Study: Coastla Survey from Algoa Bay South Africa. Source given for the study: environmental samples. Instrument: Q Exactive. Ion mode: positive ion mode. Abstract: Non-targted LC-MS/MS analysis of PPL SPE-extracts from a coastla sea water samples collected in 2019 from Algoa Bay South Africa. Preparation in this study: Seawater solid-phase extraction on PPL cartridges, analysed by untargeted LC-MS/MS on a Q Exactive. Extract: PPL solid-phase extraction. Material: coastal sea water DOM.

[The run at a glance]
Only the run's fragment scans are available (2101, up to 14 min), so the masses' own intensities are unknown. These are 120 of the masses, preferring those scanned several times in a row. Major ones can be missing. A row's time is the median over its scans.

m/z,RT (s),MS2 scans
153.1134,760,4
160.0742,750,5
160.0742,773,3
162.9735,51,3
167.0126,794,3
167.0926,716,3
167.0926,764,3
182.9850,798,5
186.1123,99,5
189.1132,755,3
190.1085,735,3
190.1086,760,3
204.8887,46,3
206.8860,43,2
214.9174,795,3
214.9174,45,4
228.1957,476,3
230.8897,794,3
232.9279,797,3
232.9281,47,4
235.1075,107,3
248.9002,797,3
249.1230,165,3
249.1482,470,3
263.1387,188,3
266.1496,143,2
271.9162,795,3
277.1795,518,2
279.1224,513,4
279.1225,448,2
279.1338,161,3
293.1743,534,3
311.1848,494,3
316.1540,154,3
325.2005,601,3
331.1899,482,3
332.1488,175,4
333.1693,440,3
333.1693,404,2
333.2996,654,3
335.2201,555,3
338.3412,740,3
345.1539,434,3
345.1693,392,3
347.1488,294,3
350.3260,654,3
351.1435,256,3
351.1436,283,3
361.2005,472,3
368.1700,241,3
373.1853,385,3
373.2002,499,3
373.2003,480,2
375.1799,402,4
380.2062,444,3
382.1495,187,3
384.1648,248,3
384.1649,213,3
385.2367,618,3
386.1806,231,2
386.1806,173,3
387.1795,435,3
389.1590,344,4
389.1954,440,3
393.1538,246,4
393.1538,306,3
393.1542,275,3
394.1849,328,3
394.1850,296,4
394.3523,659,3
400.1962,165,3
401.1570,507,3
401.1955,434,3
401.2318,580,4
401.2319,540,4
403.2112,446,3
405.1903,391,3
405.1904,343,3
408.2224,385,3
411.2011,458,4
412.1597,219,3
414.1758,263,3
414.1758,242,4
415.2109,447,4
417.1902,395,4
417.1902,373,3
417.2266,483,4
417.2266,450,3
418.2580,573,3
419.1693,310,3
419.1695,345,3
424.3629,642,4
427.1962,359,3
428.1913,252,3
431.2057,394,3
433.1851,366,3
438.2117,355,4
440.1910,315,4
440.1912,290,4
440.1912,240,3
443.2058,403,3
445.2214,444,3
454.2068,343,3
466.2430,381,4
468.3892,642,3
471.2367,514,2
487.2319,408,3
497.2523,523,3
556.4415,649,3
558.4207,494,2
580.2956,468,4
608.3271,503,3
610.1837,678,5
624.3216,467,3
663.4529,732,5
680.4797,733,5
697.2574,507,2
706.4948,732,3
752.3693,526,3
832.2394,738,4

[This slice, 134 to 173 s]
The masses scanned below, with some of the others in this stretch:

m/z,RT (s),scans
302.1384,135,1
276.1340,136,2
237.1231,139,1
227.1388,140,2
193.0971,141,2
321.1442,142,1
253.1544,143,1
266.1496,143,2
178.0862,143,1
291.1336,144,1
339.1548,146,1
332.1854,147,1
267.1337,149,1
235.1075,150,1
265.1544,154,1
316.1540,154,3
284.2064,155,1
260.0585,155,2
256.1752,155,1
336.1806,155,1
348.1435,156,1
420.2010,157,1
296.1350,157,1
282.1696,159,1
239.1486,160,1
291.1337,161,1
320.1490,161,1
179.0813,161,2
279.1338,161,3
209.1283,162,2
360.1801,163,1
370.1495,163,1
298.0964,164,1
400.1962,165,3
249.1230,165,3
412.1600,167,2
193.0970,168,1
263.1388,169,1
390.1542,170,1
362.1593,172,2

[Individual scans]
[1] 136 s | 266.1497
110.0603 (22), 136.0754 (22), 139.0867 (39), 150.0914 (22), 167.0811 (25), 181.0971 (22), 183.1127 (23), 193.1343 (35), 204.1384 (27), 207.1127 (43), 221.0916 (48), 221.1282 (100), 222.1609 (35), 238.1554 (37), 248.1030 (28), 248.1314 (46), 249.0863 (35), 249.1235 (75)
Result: Precursor loses NH3 to 249.1235, CO to 238.1554, CH3NO to 221.1282, C2H7N to 221.0916. By mass alone: 150.0914 C9H12NO+, 139.0867 C7H11N2O+, 110.0603 C6H8NO+. No confident formula. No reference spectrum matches.

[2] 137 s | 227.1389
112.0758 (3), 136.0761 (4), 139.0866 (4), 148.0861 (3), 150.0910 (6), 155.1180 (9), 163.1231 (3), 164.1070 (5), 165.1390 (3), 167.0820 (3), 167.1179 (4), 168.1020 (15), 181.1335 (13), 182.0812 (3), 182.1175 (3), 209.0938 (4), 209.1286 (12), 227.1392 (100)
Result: Likely formula C11H18N2O3 ([M+H]+, ion C11H19N2O3+). Estimated probability 0.81.
Fragment ions: 112.0758: C6H10NO+ loss of C5H9NO2 | 136.0761: C8H10NO+ loss of C3H9NO2 | 139.0866: C7H11N2O+ loss of C4H8O2 | 150.0910: C9H12NO+ loss of C2H7NO2 | 155.1180: C8H15N2O+ loss of C3H4O2 | 163.1231: C10H15N2+ loss of CH2O2 + H2O | 164.1070: C10H14NO+ loss of CH5NO2 | 165.1390: C10H17N2+ loss of CH2O3 | 167.0820: C8H11N2O2+ loss of C3H8O | 167.1179: C9H15N2O+ loss of C2H4O2 | 168.1020: C9H14NO2+ loss of C2H5NO | 181.1335: C10H17N2O+ loss of CH2O2 | 182.0812: C9H12NO3+ loss of C2H7N | 182.1175: C10H16NO2+ loss of CH3NO | 209.1286: C11H17N2O2+ loss of H2O | 227.1392: precursor

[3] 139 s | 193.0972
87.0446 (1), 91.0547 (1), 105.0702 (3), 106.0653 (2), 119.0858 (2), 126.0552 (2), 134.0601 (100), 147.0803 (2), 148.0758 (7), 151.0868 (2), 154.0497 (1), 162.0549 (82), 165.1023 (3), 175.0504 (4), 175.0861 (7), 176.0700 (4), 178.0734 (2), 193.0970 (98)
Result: Ion formula C10H13N2O2+; adduct and structure open. Estimated probability 1.00.
Fragment ions: 134.0601: C8H8NO+ loss of C2H5NO | 148.0758: C9H10NO+ loss of CH3NO | 162.0549: C9H8NO2+ loss of CH5N | 175.0861: C10H11N2O+ loss of H2O | 176.0700: C10H10NO2+ loss of NH3 | 193.0970: precursor

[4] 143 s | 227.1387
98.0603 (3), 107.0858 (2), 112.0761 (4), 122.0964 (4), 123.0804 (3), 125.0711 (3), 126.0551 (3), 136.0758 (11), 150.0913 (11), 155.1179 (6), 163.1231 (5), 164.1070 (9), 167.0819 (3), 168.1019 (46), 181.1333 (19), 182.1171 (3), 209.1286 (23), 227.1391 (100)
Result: Likely formula C11H18N2O3 ([M+H]+, ion C11H19N2O3+). Estimated probability 0.83.
Fragment ions: 98.0603: C5H8NO+ loss of C6H11NO2 | 107.0858: C8H11+ loss of C3H8N2O3 | 112.0761: C6H10NO+ loss of C5H9NO2 | 122.0964: C8H12N+ loss of C3H7NO3 | 123.0804: C8H11O+ loss of C3H8N2O2 | 125.0711: C6H9N2O+ loss of C5H10O2 | 126.0551: C6H8NO2+ loss of C5H11NO | 136.0758: C8H10NO+ loss of C3H9NO2 | 150.0913: C9H12NO+ loss of C2H7NO2 | 155.1179: C8H15N2O+ loss of C3H4O2 | 163.1231: C10H15N2+ loss of CH2O2 + H2O | 164.1070: C10H14NO+ loss of CH5NO2 | 167.0819: C8H11N2O2+ loss of C3H8O | 168.1019: C9H14NO2+ loss of C2H5NO | 181.1333: C10H17N2O+ loss of CH2O2 | 182.1171: C10H16NO2+ loss of CH3NO | 209.1286: C11H17N2O2+ loss of H2O | 227.1391: precursor

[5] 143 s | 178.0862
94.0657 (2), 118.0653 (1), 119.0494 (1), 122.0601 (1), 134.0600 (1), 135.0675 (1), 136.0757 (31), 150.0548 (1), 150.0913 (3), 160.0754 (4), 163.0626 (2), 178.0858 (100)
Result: Ion formula C10H12NO2+; adduct and structure open. Estimated probability 1.00.
Fragment ions: 94.0657: C6H8N+ loss of C4H4O2 | 122.0601: C7H8NO+ loss of C3H4O | 136.0757: C8H10NO+ loss of C2H2O | 150.0913: C9H12NO+ loss of CO | 160.0754: C10H10NO+ loss of H2O | 178.0858: precursor

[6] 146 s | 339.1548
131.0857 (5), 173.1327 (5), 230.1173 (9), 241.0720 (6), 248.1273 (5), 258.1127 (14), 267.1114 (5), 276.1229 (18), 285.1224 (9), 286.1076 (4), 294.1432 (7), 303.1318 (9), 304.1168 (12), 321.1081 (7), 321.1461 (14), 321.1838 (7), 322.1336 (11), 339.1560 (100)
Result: Ion formula C16H23N2O6+; adduct and structure open. Estimated probability 0.94.
Fragment ions: 131.0857: C10H11+ | 173.1327: C13H17+ loss of C3H6N2O6 | 230.1173: C14H16NO2+ loss of C2H7NO4 | 241.0720: C11H13O6+ loss of C5H10N2 | 258.1127: C15H16NO3+ | 267.1114: C13H17NO5+• | 276.1229: C15H18NO4+ loss of CH5NO2 | 286.1076: C16H16NO4+ loss of 2 H2O + NH3 | 339.1560: precursor

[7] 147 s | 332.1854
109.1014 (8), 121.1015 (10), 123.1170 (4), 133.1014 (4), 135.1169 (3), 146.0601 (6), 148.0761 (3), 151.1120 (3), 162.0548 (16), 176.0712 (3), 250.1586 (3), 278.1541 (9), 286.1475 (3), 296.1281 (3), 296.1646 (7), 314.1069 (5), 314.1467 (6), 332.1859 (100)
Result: Ion formula C19H26NO4+; adduct and structure open. Estimated probability 1.00.
Fragment ions: 109.1014: C8H13+ | 121.1015: C9H13+ | 123.1170: C9H15+ | 133.1014: C10H13+ loss of C9H13NO4 | 135.1169: C10H15+ loss of C9H11NO4 | 146.0601: C9H8NO+ loss of C10H18O3 | 148.0761: C9H10NO+ loss of C10H16O3 | 151.1120: C10H15O+ loss of C9H11NO3 | 162.0548: C9H8NO2+ loss of C10H18O2 | 176.0712: C10H10NO2+ loss of C9H16O2 | 250.1586: C18H20N+ | 278.1541: C19H20NO+ loss of 3 H2O | 296.1646: C19H22NO2+ loss of 2 H2O | 332.1859: precursor

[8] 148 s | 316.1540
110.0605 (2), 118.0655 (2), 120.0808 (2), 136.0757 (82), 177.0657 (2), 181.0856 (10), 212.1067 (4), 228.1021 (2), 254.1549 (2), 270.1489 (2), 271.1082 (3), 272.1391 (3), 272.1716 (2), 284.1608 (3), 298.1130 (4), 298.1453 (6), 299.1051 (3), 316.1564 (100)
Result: Ion formula C18H22NO4+; adduct and structure open. Estimated probability 1.00.
Fragment ions: 136.0757: C8H10NO+ loss of C10H12O3 | 181.0856: C10H13O3+ loss of C8H9NO | 212.1067: C14H14NO+ loss of C4H8O3 | 316.1564: precursor

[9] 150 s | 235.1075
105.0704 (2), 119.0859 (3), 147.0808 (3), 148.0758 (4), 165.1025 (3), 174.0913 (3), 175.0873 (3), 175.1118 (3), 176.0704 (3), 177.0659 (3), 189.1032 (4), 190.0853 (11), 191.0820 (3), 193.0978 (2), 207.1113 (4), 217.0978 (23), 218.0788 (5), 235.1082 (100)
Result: Ion formula C12H15N2O3+; adduct and structure open. Estimated probability 0.99.
Fragment ions: 105.0704: C8H9+ loss of C4H6N2O3 | 119.0859: C9H11+ loss of C3H4N2O3 | 147.0808: C10H11O+ loss of C2H4N2O2 | 148.0758: C9H10NO+ loss of C3H5NO2 | 165.1025: C9H13N2O+ loss of C3H2O2 | 174.0913: C11H12NO+ loss of CH3NO2 | 175.0873: C10H11N2O+ loss of C2H4O2 | 176.0704: C10H10NO2+ loss of C2H5NO | 177.0659: C9H9N2O2+ loss of C3H6O | 189.1032: C11H13N2O+ loss of CH2O2 | 191.0820: C10H11N2O2+ loss of C2H4O | 193.0978: C10H13N2O2+ loss of C2H2O | 217.0978: C12H13N2O2+ loss of H2O | 235.1082: precursor

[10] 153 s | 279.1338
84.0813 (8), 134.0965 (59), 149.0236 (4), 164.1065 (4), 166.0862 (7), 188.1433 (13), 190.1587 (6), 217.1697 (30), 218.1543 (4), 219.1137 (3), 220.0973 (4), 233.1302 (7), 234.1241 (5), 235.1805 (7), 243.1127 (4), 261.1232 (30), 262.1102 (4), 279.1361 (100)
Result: Precursor loses H2O to 261.1232. By mass alone: 134.0965 C9H12N+, 84.0813 C5H10N+. No confident formula. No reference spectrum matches.

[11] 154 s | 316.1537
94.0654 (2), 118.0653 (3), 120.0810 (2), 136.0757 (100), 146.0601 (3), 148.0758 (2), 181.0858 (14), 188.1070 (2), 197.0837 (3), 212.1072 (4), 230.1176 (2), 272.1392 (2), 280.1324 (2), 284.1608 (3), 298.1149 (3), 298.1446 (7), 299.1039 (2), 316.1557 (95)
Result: Ion formula C18H22NO4+; adduct and structure open. Estimated probability 1.00.
Fragment ions: 136.0757: C8H10NO+ loss of C10H12O3 | 181.0858: C10H13O3+ loss of C8H9NO | 298.1446: C18H20NO3+ loss of H2O | 316.1557: precursor

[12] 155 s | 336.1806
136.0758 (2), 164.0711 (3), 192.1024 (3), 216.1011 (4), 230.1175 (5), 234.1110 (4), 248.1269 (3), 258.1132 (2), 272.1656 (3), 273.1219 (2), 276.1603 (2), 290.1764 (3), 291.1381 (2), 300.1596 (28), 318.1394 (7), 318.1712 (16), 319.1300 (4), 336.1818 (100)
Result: Likely formula C18H25NO5 ([M+H]+, ion C18H26NO5+). Estimated probability 0.83.
Fragment ions: 136.0758: C8H10NO+ | 164.0711: C9H10NO2+ loss of C9H16O3 | 192.1024: C11H14NO2+ loss of C7H12O3 | 230.1175: C14H16NO2+ loss of C4H10O3 | 258.1132: C15H16NO3+ | 272.1656: C17H22NO2+ loss of CH2O2 + H2O | 276.1603: C16H22NO3+ loss of C2H4O2 | 290.1764: C17H24NO3+ loss of CH2O2 | 300.1596: C18H22NO3+ loss of 2 H2O | 318.1712: C18H24NO4+ loss of H2O | 336.1818: precursor

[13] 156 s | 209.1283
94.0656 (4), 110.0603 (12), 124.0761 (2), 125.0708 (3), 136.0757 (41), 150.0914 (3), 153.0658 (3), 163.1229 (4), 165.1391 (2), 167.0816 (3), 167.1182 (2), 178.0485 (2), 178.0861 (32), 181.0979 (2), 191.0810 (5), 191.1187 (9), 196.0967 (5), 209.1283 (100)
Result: Ion formula C11H17N2O2+; adduct and structure open. Estimated probability 0.99.
Fragment ions: 94.0656: C6H8N+ loss of C5H9NO2 | 110.0603: C6H8NO+ loss of C5H9NO | 124.0761: C7H10NO+ loss of C4H7NO | 125.0708: C6H9N2O+ loss of C5H8O | 136.0757: C8H10NO+ loss of C3H7NO | 150.0914: C9H12NO+ loss of C2H5NO | 153.0658: C7H9N2O2+ loss of C4H8 | 163.1229: C10H15N2+ loss of CH2O2 | 165.1391: C10H17N2+ loss of CO2 | 167.0816: C8H11N2O2+ loss of C3H6 | 167.1182: C9H15N2O+ loss of C2H2O | 178.0861: C10H12NO2+ loss of CH5N | 181.0979: C9H13N2O2+ loss of C2H4 | 191.1187: C11H15N2O+ loss of H2O | 209.1283: precursor

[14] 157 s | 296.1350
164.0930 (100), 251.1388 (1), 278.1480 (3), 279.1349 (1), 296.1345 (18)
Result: Likely formula C12H17N5O4 ([M+H]+, ion C12H18N5O4+). Estimated probability 0.89. Class: Purine nucleosides.
Fragment ions: 164.0930: C7H10N5+ loss of C5H8O4 | 296.1345: precursor
Possible structures for C12H17N5O4 [M+H]+ (probability): 0.43 N6,N6-Dimethyladenosine, CN(C)c1ncnc2c1ncn2C1OC(CO)C(O)C1O | 0.06 n6-ethyladenosine, CCNc1ncnc2c1ncn2C1OC(CO)C(O)C1O | 0.51 none of these

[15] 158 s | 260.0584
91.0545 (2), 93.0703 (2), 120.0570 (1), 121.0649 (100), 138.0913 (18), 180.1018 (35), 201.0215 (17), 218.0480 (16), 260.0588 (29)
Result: [M+H]+ of C10H13NO5S, probably [4-(2-acetamidoethyl)phenyl] hydrogen sulfate, CC(=O)NCCc1ccc(OS(=O)(=O)O)cc1. Estimated probability 0.74.
Fragment ions: 121.0649: C8H9O+ loss of C2H5NO4S | 138.0913: C8H12NO+ loss of C2H2O4S | 180.1018: C10H14NO2+ loss of SO3 | 201.0215: C8H9O4S+ loss of C2H5NO | 218.0480: C8H12NO4S+ loss of C2H2O | 260.0588: precursor
Possible structures for C10H13NO5S [M+H]+ (probability): 0.74 [4-(2-acetamidoethyl)phenyl] hydrogen sulfate, CC(=O)NCCc1ccc(OS(=O)(=O)O)cc1 | 0.26 none of these

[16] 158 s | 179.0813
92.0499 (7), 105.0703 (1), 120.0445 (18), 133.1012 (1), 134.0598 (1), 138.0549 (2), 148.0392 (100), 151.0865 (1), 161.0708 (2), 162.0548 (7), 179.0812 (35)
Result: Ion formula C9H11N2O2+; adduct and structure open. Estimated probability 1.00.
Fragment ions: 92.0499: C6H6N+ loss of C3H5NO2 | 120.0445: C7H6NO+ loss of C2H5NO | 148.0392: C8H6NO2+ loss of CH5N | 162.0548: C9H8NO2+ loss of NH3 | 179.0812: precursor

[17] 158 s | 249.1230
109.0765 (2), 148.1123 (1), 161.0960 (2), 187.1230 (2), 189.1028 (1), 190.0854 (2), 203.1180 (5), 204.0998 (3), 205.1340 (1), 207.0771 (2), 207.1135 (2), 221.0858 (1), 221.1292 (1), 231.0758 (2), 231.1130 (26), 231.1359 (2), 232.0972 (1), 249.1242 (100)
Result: Ion formula C13H17N2O3+; adduct and structure open. Estimated probability 1.00.
Fragment ions: 109.0765: C6H9N2+ loss of C7H8O3 | 148.1123: C10H14N+ loss of C3H3NO3 | 161.0960: C11H13O+ loss of C2H4N2O2 | 187.1230: C12H15N2+ loss of CH2O3 | 189.1028: C11H13N2O+ loss of C2H4O2 | 203.1180: C12H15N2O+ loss of CH2O2 | 205.1340: C12H17N2O+ loss of CO2 | 207.0771: C10H11N2O3+ loss of C3H6 | 207.1135: C11H15N2O2+ loss of C2H2O | 221.1292: C12H17N2O2+ loss of CO | 231.1130: C13H15N2O2+ loss of H2O | 232.0972: C13H14NO3+ loss of NH3 | 249.1242: precursor

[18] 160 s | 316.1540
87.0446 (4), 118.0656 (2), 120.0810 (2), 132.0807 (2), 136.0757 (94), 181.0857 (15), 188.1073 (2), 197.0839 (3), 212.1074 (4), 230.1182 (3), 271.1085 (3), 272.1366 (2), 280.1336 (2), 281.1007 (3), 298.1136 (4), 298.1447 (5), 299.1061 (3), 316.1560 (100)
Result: Ion formula C18H22NO4+; adduct and structure open. Estimated probability 1.00.
Fragment ions: 87.0446: C4H7O2+ | 136.0757: C8H10NO+ loss of C10H12O3 | 181.0857: C10H13O3+ loss of C8H9NO | 212.1074: C14H14NO+ loss of C4H8O3 | 298.1447: C18H20NO3+ loss of H2O | 316.1560: precursor

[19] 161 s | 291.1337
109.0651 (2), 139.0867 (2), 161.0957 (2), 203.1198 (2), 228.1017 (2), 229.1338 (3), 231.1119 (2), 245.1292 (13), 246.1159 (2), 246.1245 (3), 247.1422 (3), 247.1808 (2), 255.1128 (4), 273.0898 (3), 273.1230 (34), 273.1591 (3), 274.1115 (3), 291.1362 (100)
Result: Precursor loses H2O to 273.1230, 2 H2O to 255.1128, CH2O2 to 245.1292. Ranked ion formulas (unconfirmed): C15H19N2O4+, score 0.94. The first would be C15H18N2O4 as [M+H]+. Assuming C15H19N2O4+: peaks explained: 273.1230 C15H17N2O3+, 255.1128 C15H15N2O2+, 245.1292 C14H17N2O2+, 229.1338 C14H17N2O+, 228.1017 C14H14NO2+, 161.0957 C11H13O+, 139.0867 C7H11N2O+, 109.0651 C7H9O+. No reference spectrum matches.

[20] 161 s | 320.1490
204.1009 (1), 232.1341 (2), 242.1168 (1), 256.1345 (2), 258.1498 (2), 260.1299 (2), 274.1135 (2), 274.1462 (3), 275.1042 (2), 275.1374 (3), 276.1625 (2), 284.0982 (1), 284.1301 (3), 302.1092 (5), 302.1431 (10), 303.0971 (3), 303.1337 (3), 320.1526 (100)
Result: Precursor loses CH2O2 + H2O to 256.1345. No confident formula. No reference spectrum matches.

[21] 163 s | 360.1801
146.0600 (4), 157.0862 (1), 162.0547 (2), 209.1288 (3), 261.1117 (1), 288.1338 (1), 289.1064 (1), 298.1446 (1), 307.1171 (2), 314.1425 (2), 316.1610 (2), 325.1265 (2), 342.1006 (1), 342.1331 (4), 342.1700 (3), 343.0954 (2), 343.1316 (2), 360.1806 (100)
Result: Best ion formula, uncertain: C20H26NO5+. Estimated probability 0.63.
Fragment ions: 146.0600: C9H8NO+ | 157.0862: C8H13O3+ | 162.0547: C9H8NO2+ loss of C11H18O3 | 261.1117: C15H17O4+ loss of C5H9NO | 298.1446: C18H20NO3+ loss of C2H6O2 | 342.1700: C20H24NO4+ loss of H2O | 360.1806: precursor

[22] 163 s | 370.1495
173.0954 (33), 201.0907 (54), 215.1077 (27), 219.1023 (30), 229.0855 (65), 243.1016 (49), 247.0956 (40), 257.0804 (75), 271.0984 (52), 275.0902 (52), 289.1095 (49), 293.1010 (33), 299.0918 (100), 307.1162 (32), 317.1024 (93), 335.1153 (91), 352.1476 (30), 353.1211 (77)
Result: Likely formula C17H20O8 ([M+NH4]+, ion C17H24NO8+). Estimated probability 0.97.
Fragment ions: 173.0954: C12H13O+ loss of C5H11NO7 | 201.0907: C13H13O2+ loss of C4H11NO6 | 215.1077: C14H15O2+ loss of C3H9NO6 | 219.1023: C13H15O3+ loss of C4H9NO5 | 229.0855: C14H13O3+ | 243.1016: C15H15O3+ | 257.0804: C15H13O4+ | 299.0918: C17H15O5+ | 317.1024: C17H17O6+ loss of 2 H2O + NH3

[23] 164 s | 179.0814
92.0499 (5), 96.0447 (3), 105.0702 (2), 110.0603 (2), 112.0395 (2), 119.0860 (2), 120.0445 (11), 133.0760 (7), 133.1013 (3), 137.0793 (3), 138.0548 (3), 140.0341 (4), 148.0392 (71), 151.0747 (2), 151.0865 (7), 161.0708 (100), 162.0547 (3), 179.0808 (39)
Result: Ion formula C9H11N2O2+; adduct and structure open. Estimated probability 0.99.
Fragment ions: 92.0499: C6H6N+ loss of C3H5NO2 | 120.0445: C7H6NO+ loss of C2H5NO | 133.0760: C8H9N2+ loss of CH2O2 | 148.0392: C8H6NO2+ loss of CH5N | 151.0865: C8H11N2O+ loss of CO | 161.0708: C9H9N2O+ loss of H2O | 179.0808: precursor

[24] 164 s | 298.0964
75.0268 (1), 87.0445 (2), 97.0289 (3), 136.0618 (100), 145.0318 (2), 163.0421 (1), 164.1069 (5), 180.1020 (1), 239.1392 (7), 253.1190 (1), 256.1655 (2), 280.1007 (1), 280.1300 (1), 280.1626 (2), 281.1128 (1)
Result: [M+H]+ of 5'-methylthioadenosine (C11H15N5O3S); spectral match. CSCC1OC(n2cnc3c(N)ncnc32)C(O)C1O.
Fragment ions: 75.0268: C3H7S+ | 97.0289: C5H5O2+ | 136.0618: C5H6N5+ protonated adenine | 145.0318: C6H9O2S+ loss of C5H7N5O | 163.0421: C6H11O3S+ loss of C5H5N5

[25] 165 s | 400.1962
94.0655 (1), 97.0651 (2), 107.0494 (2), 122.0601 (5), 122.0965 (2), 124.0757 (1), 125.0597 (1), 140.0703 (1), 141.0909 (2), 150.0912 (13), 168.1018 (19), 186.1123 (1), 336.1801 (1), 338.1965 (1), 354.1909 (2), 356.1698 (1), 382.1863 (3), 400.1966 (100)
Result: Onetine, C19H29NO8, [M+H]+, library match (level 2). SMILES CC1CC(O)(C(C)O)C(=O)OC2CCN(C)CC=C(COC(=O)C1(C)O)C2=O.
Fragment ions: 94.0655: C6H8N+ | 97.0651: C6H9O+ | 107.0494: C7H7O+ | 122.0601: C7H8NO+ | 122.0965: C8H12N+ | 124.0757: C7H10NO+ | 125.0597: C7H9O2+ | 140.0703: C7H10NO2+ | 141.0909: C8H13O2+ | 150.0912: C9H12NO+ | 168.1018: C9H14NO2+ | 186.1123: C9H16NO3+ | 336.1801: C18H26NO5+ loss of CH2O2 + H2O | 338.1965: C18H28NO5+ loss of CH2O3 | 354.1909: C18H28NO6+ loss of CH2O2 | 382.1863: C19H28NO7+ loss of H2O | 400.1966: precursor

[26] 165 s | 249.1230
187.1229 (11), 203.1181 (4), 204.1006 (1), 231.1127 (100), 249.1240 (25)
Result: Likely formula C13H16N2O3 ([M+H]+, ion C13H17N2O3+). Estimated probability 0.93.
Fragment ions: 187.1229: C12H15N2+ loss of CH2O3 | 203.1181: C12H15N2O+ loss of CH2O2 | 231.1127: C13H15N2O2+ loss of H2O | 249.1240: precursor

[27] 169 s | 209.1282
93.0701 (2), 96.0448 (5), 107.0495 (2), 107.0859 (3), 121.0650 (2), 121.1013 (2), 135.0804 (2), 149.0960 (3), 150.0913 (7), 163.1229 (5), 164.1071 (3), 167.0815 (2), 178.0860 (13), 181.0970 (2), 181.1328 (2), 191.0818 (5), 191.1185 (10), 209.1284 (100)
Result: Ion formula C11H17N2O2+; adduct and structure open. Estimated probability 0.98.
Fragment ions: 93.0701: C7H9+ loss of C4H8N2O2 | 96.0448: C5H6NO+ loss of C6H11NO | 107.0495: C7H7O+ loss of C4H10N2O | 107.0859: C8H11+ loss of C3H6N2O2 | 121.0650: C8H9O+ loss of C3H8N2O | 121.1013: C9H13+ loss of C2H4N2O2 | 135.0804: C9H11O+ loss of C2H6N2O | 149.0960: C10H13O+ loss of CH4N2O | 150.0913: C9H12NO+ loss of C2H5NO | 163.1229: C10H15N2+ loss of CH2O2 | 164.1071: C10H14NO+ loss of CH3NO | 167.0815: C8H11N2O2+ loss of C3H6 | 178.0860: C10H12NO2+ loss of CH5N | 181.0970: C9H13N2O2+ loss of C2H4 | 191.1185: C11H15N2O+ loss of H2O | 209.1284: precursor

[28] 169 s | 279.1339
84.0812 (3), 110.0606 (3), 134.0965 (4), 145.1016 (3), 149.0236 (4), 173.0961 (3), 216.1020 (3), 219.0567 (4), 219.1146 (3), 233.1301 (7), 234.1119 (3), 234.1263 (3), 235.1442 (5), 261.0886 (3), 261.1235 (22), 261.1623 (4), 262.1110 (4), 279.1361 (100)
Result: Precursor loses H2O to 261.1235, CO2 to 235.1442, CH3NO to 234.1119, CH2O2 to 233.1301. By mass alone: 173.0961 C12H13O+, 145.1016 C11H13+, 134.0965 C9H12N+, 110.0606 C6H8NO+, 84.0812 C5H10N+. No confident formula. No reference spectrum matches.

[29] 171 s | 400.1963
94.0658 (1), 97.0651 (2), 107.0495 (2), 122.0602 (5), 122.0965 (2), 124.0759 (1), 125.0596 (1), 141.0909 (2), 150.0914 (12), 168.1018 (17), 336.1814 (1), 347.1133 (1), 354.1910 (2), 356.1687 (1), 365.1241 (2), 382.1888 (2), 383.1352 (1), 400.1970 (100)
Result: C19H29NO8, seen as [M+H]+. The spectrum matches Onetine, CC1CC(O)(C(C)O)C(=O)OC2CCN(C)CC=C(COC(=O)C1(C)O)C2=O (MSI level 2).
Fragment ions: 94.0658: C6H8N+ | 97.0651: C6H9O+ | 107.0495: C7H7O+ | 122.0602: C7H8NO+ | 122.0965: C8H12N+ | 124.0759: C7H10NO+ | 125.0596: C7H9O2+ | 141.0909: C8H13O2+ | 150.0914: C9H12NO+ | 168.1018: C9H14NO2+ | 336.1814: C18H26NO5+ loss of CH2O2 + H2O | 354.1910: C18H28NO6+ loss of CH2O2 | 400.1970: precursor

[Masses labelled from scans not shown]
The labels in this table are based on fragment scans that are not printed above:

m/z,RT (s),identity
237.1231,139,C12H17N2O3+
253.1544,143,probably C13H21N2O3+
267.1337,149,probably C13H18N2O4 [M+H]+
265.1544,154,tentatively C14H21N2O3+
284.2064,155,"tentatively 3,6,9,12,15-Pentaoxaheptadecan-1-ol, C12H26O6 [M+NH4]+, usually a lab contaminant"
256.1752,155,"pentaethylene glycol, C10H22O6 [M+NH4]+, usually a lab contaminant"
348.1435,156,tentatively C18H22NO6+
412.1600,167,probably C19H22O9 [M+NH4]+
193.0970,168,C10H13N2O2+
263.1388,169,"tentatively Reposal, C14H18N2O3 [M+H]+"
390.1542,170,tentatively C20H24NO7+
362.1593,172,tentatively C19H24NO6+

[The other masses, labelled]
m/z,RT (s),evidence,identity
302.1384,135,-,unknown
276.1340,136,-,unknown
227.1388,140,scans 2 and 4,probably C11H18N2O3 [M+H]+
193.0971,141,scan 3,C10H13N2O2+
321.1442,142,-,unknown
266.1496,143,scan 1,unknown
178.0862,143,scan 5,C10H12NO2+
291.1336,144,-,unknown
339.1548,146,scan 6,C16H23N2O6+
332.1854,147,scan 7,C19H26NO4+
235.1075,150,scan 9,C12H15N2O3+
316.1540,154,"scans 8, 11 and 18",C18H22NO4+
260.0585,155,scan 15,"likely [4-(2-acetamidoethyl)phenyl] hydrogen sulfate, C10H13NO5S [M+H]+"
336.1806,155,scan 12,probably C18H25NO5 [M+H]+
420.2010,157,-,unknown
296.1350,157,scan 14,probably C12H17N5O4 [M+H]+
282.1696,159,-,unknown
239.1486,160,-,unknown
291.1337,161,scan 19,unknown
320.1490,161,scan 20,unknown
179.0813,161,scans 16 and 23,C9H11N2O2+
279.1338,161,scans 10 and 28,unknown
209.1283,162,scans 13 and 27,C11H17N2O2+
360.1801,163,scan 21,tentatively C20H26NO5+
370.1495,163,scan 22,probably C17H20O8 [M+NH4]+
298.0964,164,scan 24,"putatively 5'-methylthioadenosine, C11H15N5O3S [M+H]+"
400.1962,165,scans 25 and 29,"putatively Onetine, C19H29NO8 [M+H]+"
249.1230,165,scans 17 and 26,probably C13H16N2O3 [M+H]+